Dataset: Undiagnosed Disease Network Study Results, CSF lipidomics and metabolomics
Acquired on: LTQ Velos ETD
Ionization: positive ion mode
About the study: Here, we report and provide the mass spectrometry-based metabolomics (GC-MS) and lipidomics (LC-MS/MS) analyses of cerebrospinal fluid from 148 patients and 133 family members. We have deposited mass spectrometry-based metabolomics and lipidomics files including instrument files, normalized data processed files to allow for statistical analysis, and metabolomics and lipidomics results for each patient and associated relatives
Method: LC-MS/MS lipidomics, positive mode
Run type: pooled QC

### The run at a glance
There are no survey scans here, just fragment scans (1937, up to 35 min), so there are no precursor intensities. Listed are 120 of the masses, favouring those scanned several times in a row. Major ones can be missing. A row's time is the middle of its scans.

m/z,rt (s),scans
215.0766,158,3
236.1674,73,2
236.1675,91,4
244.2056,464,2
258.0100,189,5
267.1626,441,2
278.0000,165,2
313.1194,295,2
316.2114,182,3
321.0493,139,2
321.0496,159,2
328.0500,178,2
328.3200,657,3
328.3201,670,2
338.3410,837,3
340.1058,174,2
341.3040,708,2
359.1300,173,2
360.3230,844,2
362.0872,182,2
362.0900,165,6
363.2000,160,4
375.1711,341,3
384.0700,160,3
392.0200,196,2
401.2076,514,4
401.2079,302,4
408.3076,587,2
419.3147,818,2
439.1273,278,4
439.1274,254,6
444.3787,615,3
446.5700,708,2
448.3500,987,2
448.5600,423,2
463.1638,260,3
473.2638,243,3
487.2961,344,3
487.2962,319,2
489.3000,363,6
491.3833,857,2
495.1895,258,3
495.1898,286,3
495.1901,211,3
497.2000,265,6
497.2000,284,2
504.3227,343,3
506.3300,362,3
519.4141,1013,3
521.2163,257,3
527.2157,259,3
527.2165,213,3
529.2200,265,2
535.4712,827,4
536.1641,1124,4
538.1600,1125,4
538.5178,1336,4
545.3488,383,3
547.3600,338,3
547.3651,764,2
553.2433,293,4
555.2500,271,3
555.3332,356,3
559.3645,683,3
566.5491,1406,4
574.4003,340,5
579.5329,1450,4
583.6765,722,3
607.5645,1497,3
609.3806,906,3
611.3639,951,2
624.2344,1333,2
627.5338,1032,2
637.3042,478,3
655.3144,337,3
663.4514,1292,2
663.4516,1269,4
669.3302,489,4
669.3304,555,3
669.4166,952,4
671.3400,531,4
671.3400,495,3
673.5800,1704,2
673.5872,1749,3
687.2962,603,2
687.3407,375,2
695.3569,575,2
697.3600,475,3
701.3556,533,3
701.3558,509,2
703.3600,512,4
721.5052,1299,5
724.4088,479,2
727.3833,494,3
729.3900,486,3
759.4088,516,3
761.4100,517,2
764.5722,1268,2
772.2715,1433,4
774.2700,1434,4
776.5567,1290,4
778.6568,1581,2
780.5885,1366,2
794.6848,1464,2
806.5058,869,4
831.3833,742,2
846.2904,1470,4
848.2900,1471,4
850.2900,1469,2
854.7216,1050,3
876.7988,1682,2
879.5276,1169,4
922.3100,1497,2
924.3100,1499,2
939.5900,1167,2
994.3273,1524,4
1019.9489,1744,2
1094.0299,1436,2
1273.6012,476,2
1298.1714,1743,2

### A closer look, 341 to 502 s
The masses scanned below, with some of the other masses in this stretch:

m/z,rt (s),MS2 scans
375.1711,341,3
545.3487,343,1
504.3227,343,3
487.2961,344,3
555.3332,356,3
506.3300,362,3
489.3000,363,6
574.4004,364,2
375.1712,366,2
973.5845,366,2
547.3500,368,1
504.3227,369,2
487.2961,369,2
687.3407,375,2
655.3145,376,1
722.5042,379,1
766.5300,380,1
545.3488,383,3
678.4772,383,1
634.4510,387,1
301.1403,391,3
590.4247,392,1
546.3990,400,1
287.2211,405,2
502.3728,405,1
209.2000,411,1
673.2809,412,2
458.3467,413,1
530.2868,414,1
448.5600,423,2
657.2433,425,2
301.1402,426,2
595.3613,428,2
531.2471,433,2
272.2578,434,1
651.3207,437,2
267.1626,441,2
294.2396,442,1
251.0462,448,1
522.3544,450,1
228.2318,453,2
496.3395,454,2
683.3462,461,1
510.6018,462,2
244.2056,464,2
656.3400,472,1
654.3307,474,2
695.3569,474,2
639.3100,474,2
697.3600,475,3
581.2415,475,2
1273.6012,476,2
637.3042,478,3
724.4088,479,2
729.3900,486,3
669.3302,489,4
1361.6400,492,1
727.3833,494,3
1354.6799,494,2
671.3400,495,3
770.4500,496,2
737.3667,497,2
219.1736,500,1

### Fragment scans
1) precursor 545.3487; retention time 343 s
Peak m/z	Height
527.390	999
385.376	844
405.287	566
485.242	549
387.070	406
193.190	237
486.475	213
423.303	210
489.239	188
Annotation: Tentative composition C31H50N2O4P+. Another ion of the same compound would help confirm this.

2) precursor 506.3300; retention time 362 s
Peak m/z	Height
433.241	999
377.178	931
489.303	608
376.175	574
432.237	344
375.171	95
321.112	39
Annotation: Losses from the precursor: NH3 to 489.303.

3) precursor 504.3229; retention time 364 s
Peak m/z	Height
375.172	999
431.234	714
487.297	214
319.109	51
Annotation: Tentative composition C29H47NO4P+.
Chance of each structure for C29H43O4P [M+NH4]+:
- CC(C)(C)c1cc2c(c(C(C)(C)C)c1)OP(=O)(O)Oc1c(cc(C(C)(C)C)cc1C(C)(C)C)C2 (0.47)
- none of these (0.53)
Peak formulas, by exact mass:
- 319.109 = C17H20O4P+
- 375.172 = C21H28O4P+
- 431.234 = C25H36O4P+
- 487.297 = C29H44O4P+

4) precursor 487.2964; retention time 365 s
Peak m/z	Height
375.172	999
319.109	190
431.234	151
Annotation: [M+H]+ of C29H43O4P; best candidate, uncertain: CC(C)(C)c1cc2c(c(C(C)(C)C)c1)OP(=O)(O)Oc1c(cc(C(C)(C)C)cc1C(C)(C)C)C2. Likely class: Organic phosphoric acids and derivatives.
Chance of each structure for C29H43O4P [M+H]+:
- CC(C)(C)c1cc2c(c(C(C)(C)C)c1)OP(=O)(O)Oc1c(cc(C(C)(C)C)cc1C(C)(C)C)C2 (0.54)
- CC(C)(C)c1ccc2c(C(C)(C)C)c1Cc1c(C(C)(C)C)ccc(c1C(C)(C)C)OP(=O)(O)O2 (0.04)
- COP1(=O)Oc2c(cc(C(C)(C)C)cc2C(C)(C)C)-c2cc(C(C)(C)C)cc(C(C)(C)C)c2O1 (0.04)
- CC(C)(C)c1cc2c(c(C(C)(C)C)c1)Cc1c(cc(C(C)(C)C)cc1C(C)(C)C)OP(=O)(O)O2 (0.04)
- none of these (0.34)
Peak formulas, by exact mass:
- 319.109 = C17H20O4P+
- 375.172 = C21H28O4P+
- 431.234 = C25H36O4P+

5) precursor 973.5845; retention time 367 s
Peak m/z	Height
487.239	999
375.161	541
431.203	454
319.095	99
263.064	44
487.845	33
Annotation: Elutes with scan 4, and together they fit one molecule, C29H43O4P, as [M+H]+ there and [2M+H]+ here. That would make the ion C58H87O8P2+.
Peak formulas, by exact mass:
- 319.095 = C20H15O4+
- 487.239 = C31H36O3P+

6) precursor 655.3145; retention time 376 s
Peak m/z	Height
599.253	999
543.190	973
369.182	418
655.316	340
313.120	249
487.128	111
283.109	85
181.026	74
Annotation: Losses from the precursor: C4H8 to 599.253. Formula candidates: C33H53O9P2+ 0.28.

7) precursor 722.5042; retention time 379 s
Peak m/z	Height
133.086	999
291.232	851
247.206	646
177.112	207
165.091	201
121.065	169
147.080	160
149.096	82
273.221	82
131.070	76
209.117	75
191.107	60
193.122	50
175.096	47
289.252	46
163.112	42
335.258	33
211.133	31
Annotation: [M+NH4]+ of C37H68O12; a weak lead is CCCCCCCCCc1ccc(OCCOCCOCCOCCOCCOCCOCCOCCOCCOCCOCCO)cc1 or something close to it. Likely class: Phenol ethers.
Chance of each structure for C37H68O12 [M+NH4]+:
- CCCCCCCCCc1ccc(OCCOCCOCCOCCOCCOCCOCCOCCOCCOCCOCCO)cc1 (0.39)
- CCCCCCC(C)(C)c1ccc(OCCOCCOCCOCCOCCOCCOCCOCCOCCOCCOCCO)cc1 (0.05)
- CCC(C)CCC(CC)c1ccc(OCCOCCOCCOCCOCCOCCOCCOCCOCCOCCOCCO)cc1 (0.05)
- CCCCCC(C)(CC)c1ccc(OCCOCCOCCOCCOCCOCCOCCOCCOCCOCCOCCO)cc1 (0.04)
- none of these (0.47)
Peak formulas, by exact mass:
- 121.065 = C8H9O+
- 131.070 = C6H11O3+
- 133.086 = C6H13O3+
- 147.080 = C10H11O+
- 149.096 = C10H13O+
- 163.112 = C11H15O+
- 165.091 = C10H13O2+
- 175.096 = C8H15O4+
- 177.112 = C8H17O4+
- 191.107 = C12H15O2+
- 193.122 = C12H17O2+
- 209.117 = C12H17O3+
- 247.206 = C17H27O+
- 273.221 = C19H29O+
- 289.252 = C20H33O+
- 291.232 = C19H31O2+

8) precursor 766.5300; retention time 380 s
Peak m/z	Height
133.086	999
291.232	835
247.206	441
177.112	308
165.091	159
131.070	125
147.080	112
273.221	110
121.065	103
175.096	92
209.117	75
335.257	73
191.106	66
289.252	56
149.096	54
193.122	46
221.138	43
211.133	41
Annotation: [M+NH4]+ of C39H72O13; a weak lead is CCCCCCCCCc1ccc(OCCOCCOCCOCCOCCOCCOCCOCCOCCOCCOCCOCCO)cc1 or something close to it. Likely class: Phenol ethers.
Chance of each structure for C39H72O13 [M+NH4]+:
- CCCCCCCCCc1ccc(OCCOCCOCCOCCOCCOCCOCCOCCOCCOCCOCCOCCO)cc1 (0.36)
- CCC(C)CCC(CC)c1ccc(OCCOCCOCCOCCOCCOCCOCCOCCOCCOCCOCCOCCO)cc1 (0.04)
- CCCCCCC(C)(C)c1ccc(OCCOCCOCCOCCOCCOCCOCCOCCOCCOCCOCCOCCO)cc1 (0.03)
- none of these (0.57)
Peak formulas, by exact mass:
- 121.065 = C8H9O+
- 131.070 = C6H11O3+
- 133.086 = C6H13O3+
- 147.080 = C10H11O+
- 149.096 = C10H13O+
- 165.091 = C10H13O2+
- 175.096 = C8H15O4+
- 177.112 = C8H17O4+
- 191.106 = C12H15O2+
- 193.122 = C12H17O2+
- 209.117 = C12H17O3+
- 211.133 = C12H19O3+
- 221.138 = C10H21O5+
- 247.206 = C17H27O+
- 273.221 = C19H29O+
- 289.252 = C20H33O+
- 291.232 = C19H31O2+
- 335.257 = C21H35O3+

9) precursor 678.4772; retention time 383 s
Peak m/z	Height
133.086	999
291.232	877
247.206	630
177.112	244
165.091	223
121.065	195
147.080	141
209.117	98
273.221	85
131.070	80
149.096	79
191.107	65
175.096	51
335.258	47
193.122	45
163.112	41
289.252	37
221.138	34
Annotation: [M+NH4]+ of C35H64O11; a weak lead is CCCCCCCCCc1ccc(OCCOCCOCCOCCOCCOCCOCCOCCOCCOCCO)cc1 or something close to it. Likely class: Phenol ethers.
Chance of each structure for C35H64O11 [M+NH4]+:
- CCCCCCCCCc1ccc(OCCOCCOCCOCCOCCOCCOCCOCCOCCOCCO)cc1 (0.34)
- CC(C)CC(C)CC(C)c1ccc(OCCOCCOCCOCCOCCOCCOCCOCCOCCOCCO)cc1 (0.06)
- CCC(C)CCC(CC)c1ccc(OCCOCCOCCOCCOCCOCCOCCOCCOCCOCCO)cc1 (0.06)
- CCCCCCC(C)(C)c1ccc(OCCOCCOCCOCCOCCOCCOCCOCCOCCOCCO)cc1 (0.04)
- CC(C)CCCCCCc1ccc(OCCOCCOCCOCCOCCOCCOCCOCCOCCOCCO)cc1 (0.03)
- none of these (0.47)
Peak formulas, by exact mass:
- 121.065 = C8H9O+
- 131.070 = C6H11O3+
- 133.086 = C6H13O3+
- 147.080 = C10H11O+
- 149.096 = C10H13O+
- 163.112 = C11H15O+
- 165.091 = C10H13O2+
- 175.096 = C8H15O4+
- 177.112 = C8H17O4+
- 191.107 = C12H15O2+
- 193.122 = C12H17O2+
- 209.117 = C12H17O3+
- 247.206 = C17H27O+
- 273.221 = C19H29O+
- 291.232 = C19H31O2+
- 335.258 = C21H35O3+

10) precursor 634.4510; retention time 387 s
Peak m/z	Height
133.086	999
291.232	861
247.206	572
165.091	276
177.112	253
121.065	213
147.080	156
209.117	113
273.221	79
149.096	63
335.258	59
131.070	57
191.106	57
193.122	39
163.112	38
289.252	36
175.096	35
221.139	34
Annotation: [M+NH4]+ of C33H60O10; best candidate, uncertain: Nonoxynol-9, CCCCCCCCCc1ccc(OCCOCCOCCOCCOCCOCCOCCOCCOCCO)cc1. Likely class: Phenol ethers.
Chance of each structure for C33H60O10 [M+NH4]+:
- Nonoxynol-9, CCCCCCCCCc1ccc(OCCOCCOCCOCCOCCOCCOCCOCCOCCO)cc1 (0.52)
- CCC(C)CCC(CC)c1ccc(OCCOCCOCCOCCOCCOCCOCCOCCOCCO)cc1 (0.07)
- CCC(C)CC(C)(CC)c1ccc(OCCOCCOCCOCCOCCOCCOCCOCCOCCO)cc1 (0.06)
- CCCCCCC(C)(C)c1ccc(OCCOCCOCCOCCOCCOCCOCCOCCOCCO)cc1 (0.05)
- none of these (0.30)
Peak formulas, by exact mass:
- 121.065 = C8H9O+
- 131.070 = C6H11O3+
- 133.086 = C6H13O3+
- 147.080 = C10H11O+
- 149.096 = C10H13O+
- 165.091 = C10H13O2+
- 177.112 = C8H17O4+
- 191.106 = C12H15O2+
- 209.117 = C12H17O3+
- 247.206 = C17H27O+
- 273.221 = C19H29O+
- 291.232 = C19H31O2+
- 335.258 = C21H35O3+

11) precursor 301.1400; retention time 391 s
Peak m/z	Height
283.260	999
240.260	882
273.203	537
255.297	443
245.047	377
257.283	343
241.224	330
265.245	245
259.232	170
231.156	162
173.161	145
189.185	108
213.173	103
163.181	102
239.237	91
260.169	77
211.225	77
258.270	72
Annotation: Composition C16H22NaO4+; not identified further. Another ion of the same compound would help confirm this.

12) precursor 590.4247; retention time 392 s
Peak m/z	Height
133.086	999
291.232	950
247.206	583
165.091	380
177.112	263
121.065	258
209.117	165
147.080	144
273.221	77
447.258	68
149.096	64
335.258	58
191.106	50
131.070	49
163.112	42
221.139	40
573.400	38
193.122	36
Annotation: [M+NH4]+ of C31H56O9; a weak lead is CCCCCCCCCc1ccc(OCCOCCOCCOCCOCCOCCOCCOCCO)cc1 or something close to it.
Chance of each structure for C31H56O9 [M+NH4]+:
- CCCCCCCCCc1ccc(OCCOCCOCCOCCOCCOCCOCCOCCO)cc1 (0.32)
- CCCCCCC(C)(C)c1ccc(OCCOCCOCCOCCOCCOCCOCCOCCO)cc1 (0.06)
- CCC(C)CCC(CC)c1ccc(OCCOCCOCCOCCOCCOCCOCCOCCO)cc1 (0.04)
- CCCCC(CCCC)c1ccc(OCCOCCOCCOCCOCCOCCOCCOCCO)cc1 (0.04)
- CCCCCC(C)(CC)c1ccc(OCCOCCOCCOCCOCCOCCOCCOCCO)cc1 (0.03)
- none of these (0.51)
Peak formulas, by exact mass:
- 121.065 = C8H9O+
- 131.070 = C6H11O3+
- 147.080 = C10H11O+
- 149.096 = C10H13O+
- 163.112 = C11H15O+
- 165.091 = C10H13O2+
- 191.106 = C12H15O2+
- 209.117 = C12H17O3+
- 247.206 = C17H27O+
- 273.221 = C19H29O+
- 291.232 = C19H31O2+
- 447.258 = C22H39O9+

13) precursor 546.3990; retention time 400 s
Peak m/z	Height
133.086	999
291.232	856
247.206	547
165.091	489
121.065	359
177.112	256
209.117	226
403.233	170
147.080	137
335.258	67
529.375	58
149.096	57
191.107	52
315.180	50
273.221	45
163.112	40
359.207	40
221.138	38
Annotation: [M+NH4]+ of C29H52O8; a weak lead is CCCCCCCCCc1ccc(OCCOCCOCCOCCOCCOCCOCCO)cc1 or something close to it.
Chance of each structure for C29H52O8 [M+NH4]+:
- CCCCCCCCCc1ccc(OCCOCCOCCOCCOCCOCCOCCO)cc1 (0.21)
- CCCCCCC(C)(C)c1ccc(OCCOCCOCCOCCOCCOCCOCCO)cc1 (0.17)
- none of these (0.62)
Peak formulas, by exact mass:
- 121.065 = C8H9O+
- 147.080 = C10H11O+
- 149.096 = C10H13O+
- 163.112 = C11H15O+
- 165.091 = C10H13O2+
- 191.107 = C12H15O2+
- 209.117 = C12H17O3+
- 247.206 = C17H27O+
- 273.221 = C19H29O+
- 291.232 = C19H31O2+
- 315.180 = C16H27O6+
- 403.233 = C20H35O8+
- 529.375 = C29H53O8+

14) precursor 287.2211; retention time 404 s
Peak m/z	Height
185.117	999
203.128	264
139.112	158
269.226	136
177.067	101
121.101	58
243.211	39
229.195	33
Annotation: Ion C16H31O4+, likely [M+H]+ of C16H30O4; structure open. Likely class: Fatty Acyls.
Chance of each structure for C16H30O4 [M+H]+:
- Diisopropyl sebacate, CC(C)OC(=O)CCCCCCCCC(=O)OC(C)C (0.24)
- none of these (0.76)
Peak formulas, by exact mass:
- 121.101 = C9H13+
- 139.112 = C9H15O+
- 185.117 = C10H17O3+
- 203.128 = C10H19O4+

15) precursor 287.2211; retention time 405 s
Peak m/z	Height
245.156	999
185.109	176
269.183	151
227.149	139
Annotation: Composition C16H31O4+; not identified further. A better scan would help confirm this. Some main peaks are unassigned, so the spectrum may be mixed.

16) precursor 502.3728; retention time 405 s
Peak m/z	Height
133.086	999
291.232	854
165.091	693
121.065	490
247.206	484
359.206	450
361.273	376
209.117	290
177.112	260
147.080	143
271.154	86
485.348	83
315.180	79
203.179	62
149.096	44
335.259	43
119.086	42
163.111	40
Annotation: [M+NH4]+ of C27H48O7; a weak lead is CCCCCCCCCc1ccc(OCCOCCOCCOCCOCCOCCO)cc1 or something close to it. Likely class: Benzene and substituted derivatives.
Chance of each structure for C27H48O7 [M+NH4]+:
- CCCCCCCCCc1ccc(OCCOCCOCCOCCOCCOCCO)cc1 (0.37)
- CCCCCCC(C)(C)c1ccc(OCCOCCOCCOCCOCCOCCO)cc1 (0.29)
- CCC(C)CCC(CC)c1ccc(OCCOCCOCCOCCOCCOCCO)cc1 (0.04)
- none of these (0.30)
Peak formulas, by exact mass:
- 119.086 = C9H11+
- 121.065 = C8H9O+
- 147.080 = C10H11O+
- 149.096 = C10H13O+
- 163.111 = C11H15O+
- 165.091 = C10H13O2+
- 203.179 = C15H23+
- 209.117 = C12H17O3+
- 247.206 = C17H27O+
- 271.154 = C14H23O5+
- 315.180 = C16H27O6+
- 359.206 = C18H31O7+
- 485.348 = C27H49O7+

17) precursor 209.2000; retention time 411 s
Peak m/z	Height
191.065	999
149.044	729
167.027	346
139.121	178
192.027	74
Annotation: Likely siloxane background ion. A better scan would help confirm this.

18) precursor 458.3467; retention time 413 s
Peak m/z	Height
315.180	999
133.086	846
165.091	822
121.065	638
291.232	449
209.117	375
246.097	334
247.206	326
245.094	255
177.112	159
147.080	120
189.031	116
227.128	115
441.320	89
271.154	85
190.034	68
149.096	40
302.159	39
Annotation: Composition C25H48NO6+; not identified further. Likely class: Benzene and substituted derivatives.
Peak formulas, by exact mass:
- 121.065 = C8H9O+
- 147.080 = C10H11O+
- 149.096 = C10H13O+
- 165.091 = C10H13O2+
- 190.034 = C6H8NO6+
- 209.117 = C12H17O3+
- 227.128 = C12H19O4+
- 246.097 = C10H16NO6+
- 247.206 = C17H27O+
- 271.154 = C14H23O5+
- 315.180 = C16H27O6+
- 441.320 = C25H45O6+

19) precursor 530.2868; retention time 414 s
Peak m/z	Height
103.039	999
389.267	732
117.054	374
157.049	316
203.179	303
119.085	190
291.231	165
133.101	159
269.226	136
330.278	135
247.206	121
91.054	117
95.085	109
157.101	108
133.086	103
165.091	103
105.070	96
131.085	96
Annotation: Ion C26H45NO8P+, likely [M+H]+ of C26H44NO8P; structure open. Likely class: Glycerophospholipids.
Chance of each structure for C26H44NO8P [M+H]+:
- CCCCCC=CCC=CCC=CCC=CCCCC(=O)OCC(COP(=O)(O)OCCN)OC=O (in silico) (0.07)
- CCCCCC=CCC=CCC=CCC=CCCCC(=O)OC(COC=O)COP(=O)(O)OCCN (in silico) (0.06)
- none of these (0.87)
Peak formulas, by exact mass:
- 91.054 = C7H7+
- 95.085 = C7H11+
- 103.039 = C4H7O3+
- 105.070 = C8H9+
- 117.054 = C5H9O3+
- 119.085 = C9H11+
- 131.085 = C10H11+
- 133.086 = C6H13O3+
- 133.101 = C10H13+
- 157.049 = C7H9O4+
- 157.101 = C12H13+
- 165.091 = C10H13O2+
- 203.179 = C15H23+
- 247.206 = C17H27O+
- 269.226 = C20H29+
- 291.231 = C19H31O2+
- 330.278 = C22H36NO+
- 389.267 = C24H37O4+

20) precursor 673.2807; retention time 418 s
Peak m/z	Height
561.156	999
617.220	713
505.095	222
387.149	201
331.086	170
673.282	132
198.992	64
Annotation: Losses from the precursor: C4H8 to 617.220. Formula candidates: C33H46NaO13+ 0.61. Top candidate: [M+Na]+ of C33H46O13. Assuming C33H46NaO13+: assigned ions: 617.220 C29H38NaO13+, 561.156 C25H30NaO13+, 505.095 C21H22NaO13+, 387.149 C14H27O12+, 331.086 C10H19O12+.

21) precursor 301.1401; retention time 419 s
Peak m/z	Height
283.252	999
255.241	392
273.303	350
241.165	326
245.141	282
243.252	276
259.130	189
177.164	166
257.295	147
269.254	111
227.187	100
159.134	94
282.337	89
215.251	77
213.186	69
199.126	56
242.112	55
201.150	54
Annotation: Composition C16H22NaO4+; not identified further. Another ion of the same compound would help confirm this.

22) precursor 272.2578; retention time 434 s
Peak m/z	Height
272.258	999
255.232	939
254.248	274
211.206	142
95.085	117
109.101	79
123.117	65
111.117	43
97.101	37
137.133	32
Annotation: [M+H]+ of C16H33NO2. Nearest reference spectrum Myristoyl Ethanolamide, CCCCCCCCCCCCCC(=O)NCCO; the fit is partial, so an isomer is as likely. Chain, branch and double-bond positions are not determined. Class: Organonitrogen compounds.
Peak formulas, by exact mass:
- 95.085 = C7H11+
- 97.101 = C7H13+
- 109.101 = C8H13+
- 111.117 = C8H15+
- 123.117 = C9H15+
- 211.206 = C14H27O+
- 254.248 = C16H32NO+
- 255.232 = C16H31O2+
- 272.258 = C16H34NO2+ precursor

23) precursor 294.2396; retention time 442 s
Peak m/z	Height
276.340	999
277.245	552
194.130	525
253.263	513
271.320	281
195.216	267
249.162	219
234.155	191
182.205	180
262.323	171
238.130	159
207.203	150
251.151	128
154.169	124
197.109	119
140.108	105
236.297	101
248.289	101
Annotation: Composition C16H33NNaO2+; not identified further. Another ion of the same compound would help confirm this. Some main peaks are unassigned, so the spectrum may be mixed.

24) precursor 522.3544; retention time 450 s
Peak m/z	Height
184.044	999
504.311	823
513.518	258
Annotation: Tentative composition C26H53NO7P+. Some main peaks are unassigned, so the spectrum may be mixed.

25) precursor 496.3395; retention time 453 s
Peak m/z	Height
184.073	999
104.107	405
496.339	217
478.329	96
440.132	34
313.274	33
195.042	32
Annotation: LPC 16:0, C24H50NO7P, [M+H]+; lysophosphatidylcholine by its class-specific fragments.
Peak formulas, by exact mass:
- 104.107 = C5H14NO+
- 184.073 = C5H15NO4P+
- 478.329 = C24H49NO6P+
- 496.339 = C24H51NO7P+ precursor

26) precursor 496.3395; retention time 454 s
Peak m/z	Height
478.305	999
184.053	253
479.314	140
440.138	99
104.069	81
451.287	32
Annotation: Tentative composition C24H51NO7P+. A better scan would help confirm this.
Peak formulas, by exact mass:
- 479.314 = C24H48O7P+

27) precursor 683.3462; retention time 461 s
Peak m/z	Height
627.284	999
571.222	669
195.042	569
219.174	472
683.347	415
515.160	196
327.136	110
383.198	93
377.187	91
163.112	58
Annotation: Losses from the precursor: C4H8 to 627.284. Low-mass fragments fit 163.112 C11H15O+.

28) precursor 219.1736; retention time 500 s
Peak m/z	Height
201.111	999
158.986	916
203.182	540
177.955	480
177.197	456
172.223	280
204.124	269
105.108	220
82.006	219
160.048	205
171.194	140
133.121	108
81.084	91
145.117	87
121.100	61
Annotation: Tentative composition C15H23O+. A better scan would help confirm this. Some main peaks are unassigned, so the spectrum may be mixed.

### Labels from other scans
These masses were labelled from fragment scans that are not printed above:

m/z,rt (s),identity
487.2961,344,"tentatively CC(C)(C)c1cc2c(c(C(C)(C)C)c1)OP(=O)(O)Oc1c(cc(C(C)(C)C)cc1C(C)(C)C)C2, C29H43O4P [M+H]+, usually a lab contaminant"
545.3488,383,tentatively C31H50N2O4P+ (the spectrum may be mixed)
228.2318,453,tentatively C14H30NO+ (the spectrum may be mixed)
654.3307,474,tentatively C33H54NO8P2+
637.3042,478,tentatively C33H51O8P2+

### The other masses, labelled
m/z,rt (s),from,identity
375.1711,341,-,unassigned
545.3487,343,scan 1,tentatively C31H50N2O4P+
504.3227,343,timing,"probably [M+NH4]+ of the molecule that gives 487.2961 (C29H43O4P), usually a lab contaminant"
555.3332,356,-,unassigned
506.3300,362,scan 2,unassigned
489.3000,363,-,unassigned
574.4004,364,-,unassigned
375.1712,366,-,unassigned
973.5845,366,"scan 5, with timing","probably [2M+H]+ of the molecule that gives 487.2961 (C29H43O4P), usually a lab contaminant"
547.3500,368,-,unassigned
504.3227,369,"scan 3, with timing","probably [M+NH4]+ of the molecule that gives 487.2961 (C29H43O4P), usually a lab contaminant"
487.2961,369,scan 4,"tentatively CC(C)(C)c1cc2c(c(C(C)(C)C)c1)OP(=O)(O)Oc1c(cc(C(C)(C)C)cc1C(C)(C)C)C2, C29H43O4P [M+H]+, usually a lab contaminant"
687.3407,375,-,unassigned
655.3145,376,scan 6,unassigned
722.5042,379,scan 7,"tentatively CCCCCCCCCc1ccc(OCCOCCOCCOCCOCCOCCOCCOCCOCCOCCOCCO)cc1 or an isomer, C37H68O12 [M+NH4]+, usually a lab contaminant"
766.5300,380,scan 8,"tentatively CCCCCCCCCc1ccc(OCCOCCOCCOCCOCCOCCOCCOCCOCCOCCOCCOCCO)cc1 or an isomer, C39H72O13 [M+NH4]+, usually a lab contaminant"
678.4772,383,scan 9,"tentatively CCCCCCCCCc1ccc(OCCOCCOCCOCCOCCOCCOCCOCCOCCOCCO)cc1 or an isomer, C35H64O11 [M+NH4]+, usually a lab contaminant"
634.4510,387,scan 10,"tentatively Nonoxynol-9, C33H60O10 [M+NH4]+, usually a lab contaminant"
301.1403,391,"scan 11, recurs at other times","probably C16H22NaO4+ (perhaps background, or a peak's tail)"
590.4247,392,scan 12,"tentatively CCCCCCCCCc1ccc(OCCOCCOCCOCCOCCOCCOCCOCCO)cc1 or an isomer, C31H56O9 [M+NH4]+, usually a lab contaminant"
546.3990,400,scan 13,"tentatively CCCCCCCCCc1ccc(OCCOCCOCCOCCOCCOCCOCCO)cc1 or an isomer, C29H52O8 [M+NH4]+, usually a lab contaminant"
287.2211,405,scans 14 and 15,probably C16H30O4 [M+H]+
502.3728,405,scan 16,"tentatively CCCCCCCCCc1ccc(OCCOCCOCCOCCOCCOCCO)cc1 or an isomer, C27H48O7 [M+NH4]+, usually a lab contaminant"
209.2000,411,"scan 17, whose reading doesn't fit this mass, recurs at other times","unassigned (perhaps background, or a peak's tail)"
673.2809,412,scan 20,unassigned
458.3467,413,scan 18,"C25H48NO6+, in a PEG-type series, so probably a contaminant"
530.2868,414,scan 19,probably C26H44NO8P [M+H]+
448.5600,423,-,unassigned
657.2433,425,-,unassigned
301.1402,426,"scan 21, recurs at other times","probably C16H22NaO4+ (perhaps background, or a peak's tail)"
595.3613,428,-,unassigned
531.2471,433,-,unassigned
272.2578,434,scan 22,"tentatively Myristoyl Ethanolamide or an isomer, C16H33NO2 [M+H]+"
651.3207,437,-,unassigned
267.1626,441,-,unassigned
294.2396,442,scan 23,probably C16H33NNaO2+ (the spectrum may be mixed)
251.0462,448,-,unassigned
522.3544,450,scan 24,tentatively C26H53NO7P+ (the spectrum may be mixed)
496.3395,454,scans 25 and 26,"LPC 16:0, C24H50NO7P [M+H]+"
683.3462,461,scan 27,unassigned
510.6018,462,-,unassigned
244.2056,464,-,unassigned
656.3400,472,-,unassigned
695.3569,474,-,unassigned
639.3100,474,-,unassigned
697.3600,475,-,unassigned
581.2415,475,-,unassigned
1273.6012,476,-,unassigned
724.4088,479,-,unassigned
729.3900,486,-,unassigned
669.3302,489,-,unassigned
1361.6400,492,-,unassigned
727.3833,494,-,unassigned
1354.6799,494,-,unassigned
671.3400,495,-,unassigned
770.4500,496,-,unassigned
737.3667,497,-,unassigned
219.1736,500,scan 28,tentatively C15H23O+ (the spectrum may be mixed)

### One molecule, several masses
- At 344 s, 2 masses probably come from one molecule, tentatively CC(C)(C)c1cc2c(c(C(C)(C)C)c1)OP(=O)(O)Oc1c(cc(C(C)(C)C)cc1C(C)(C)C)C2 (C29H43O4P), usually a lab contaminant: 487.2961 [M+H]+ and 504.3227 [M+NH4]+.
- At 369 s, 3 masses probably come from one molecule, tentatively CC(C)(C)c1cc2c(c(C(C)(C)C)c1)OP(=O)(O)Oc1c(cc(C(C)(C)C)cc1C(C)(C)C)C2 (C29H43O4P), usually a lab contaminant: 487.2961 [M+H]+, 504.3227 [M+NH4]+ and 973.5845 [2M+H]+.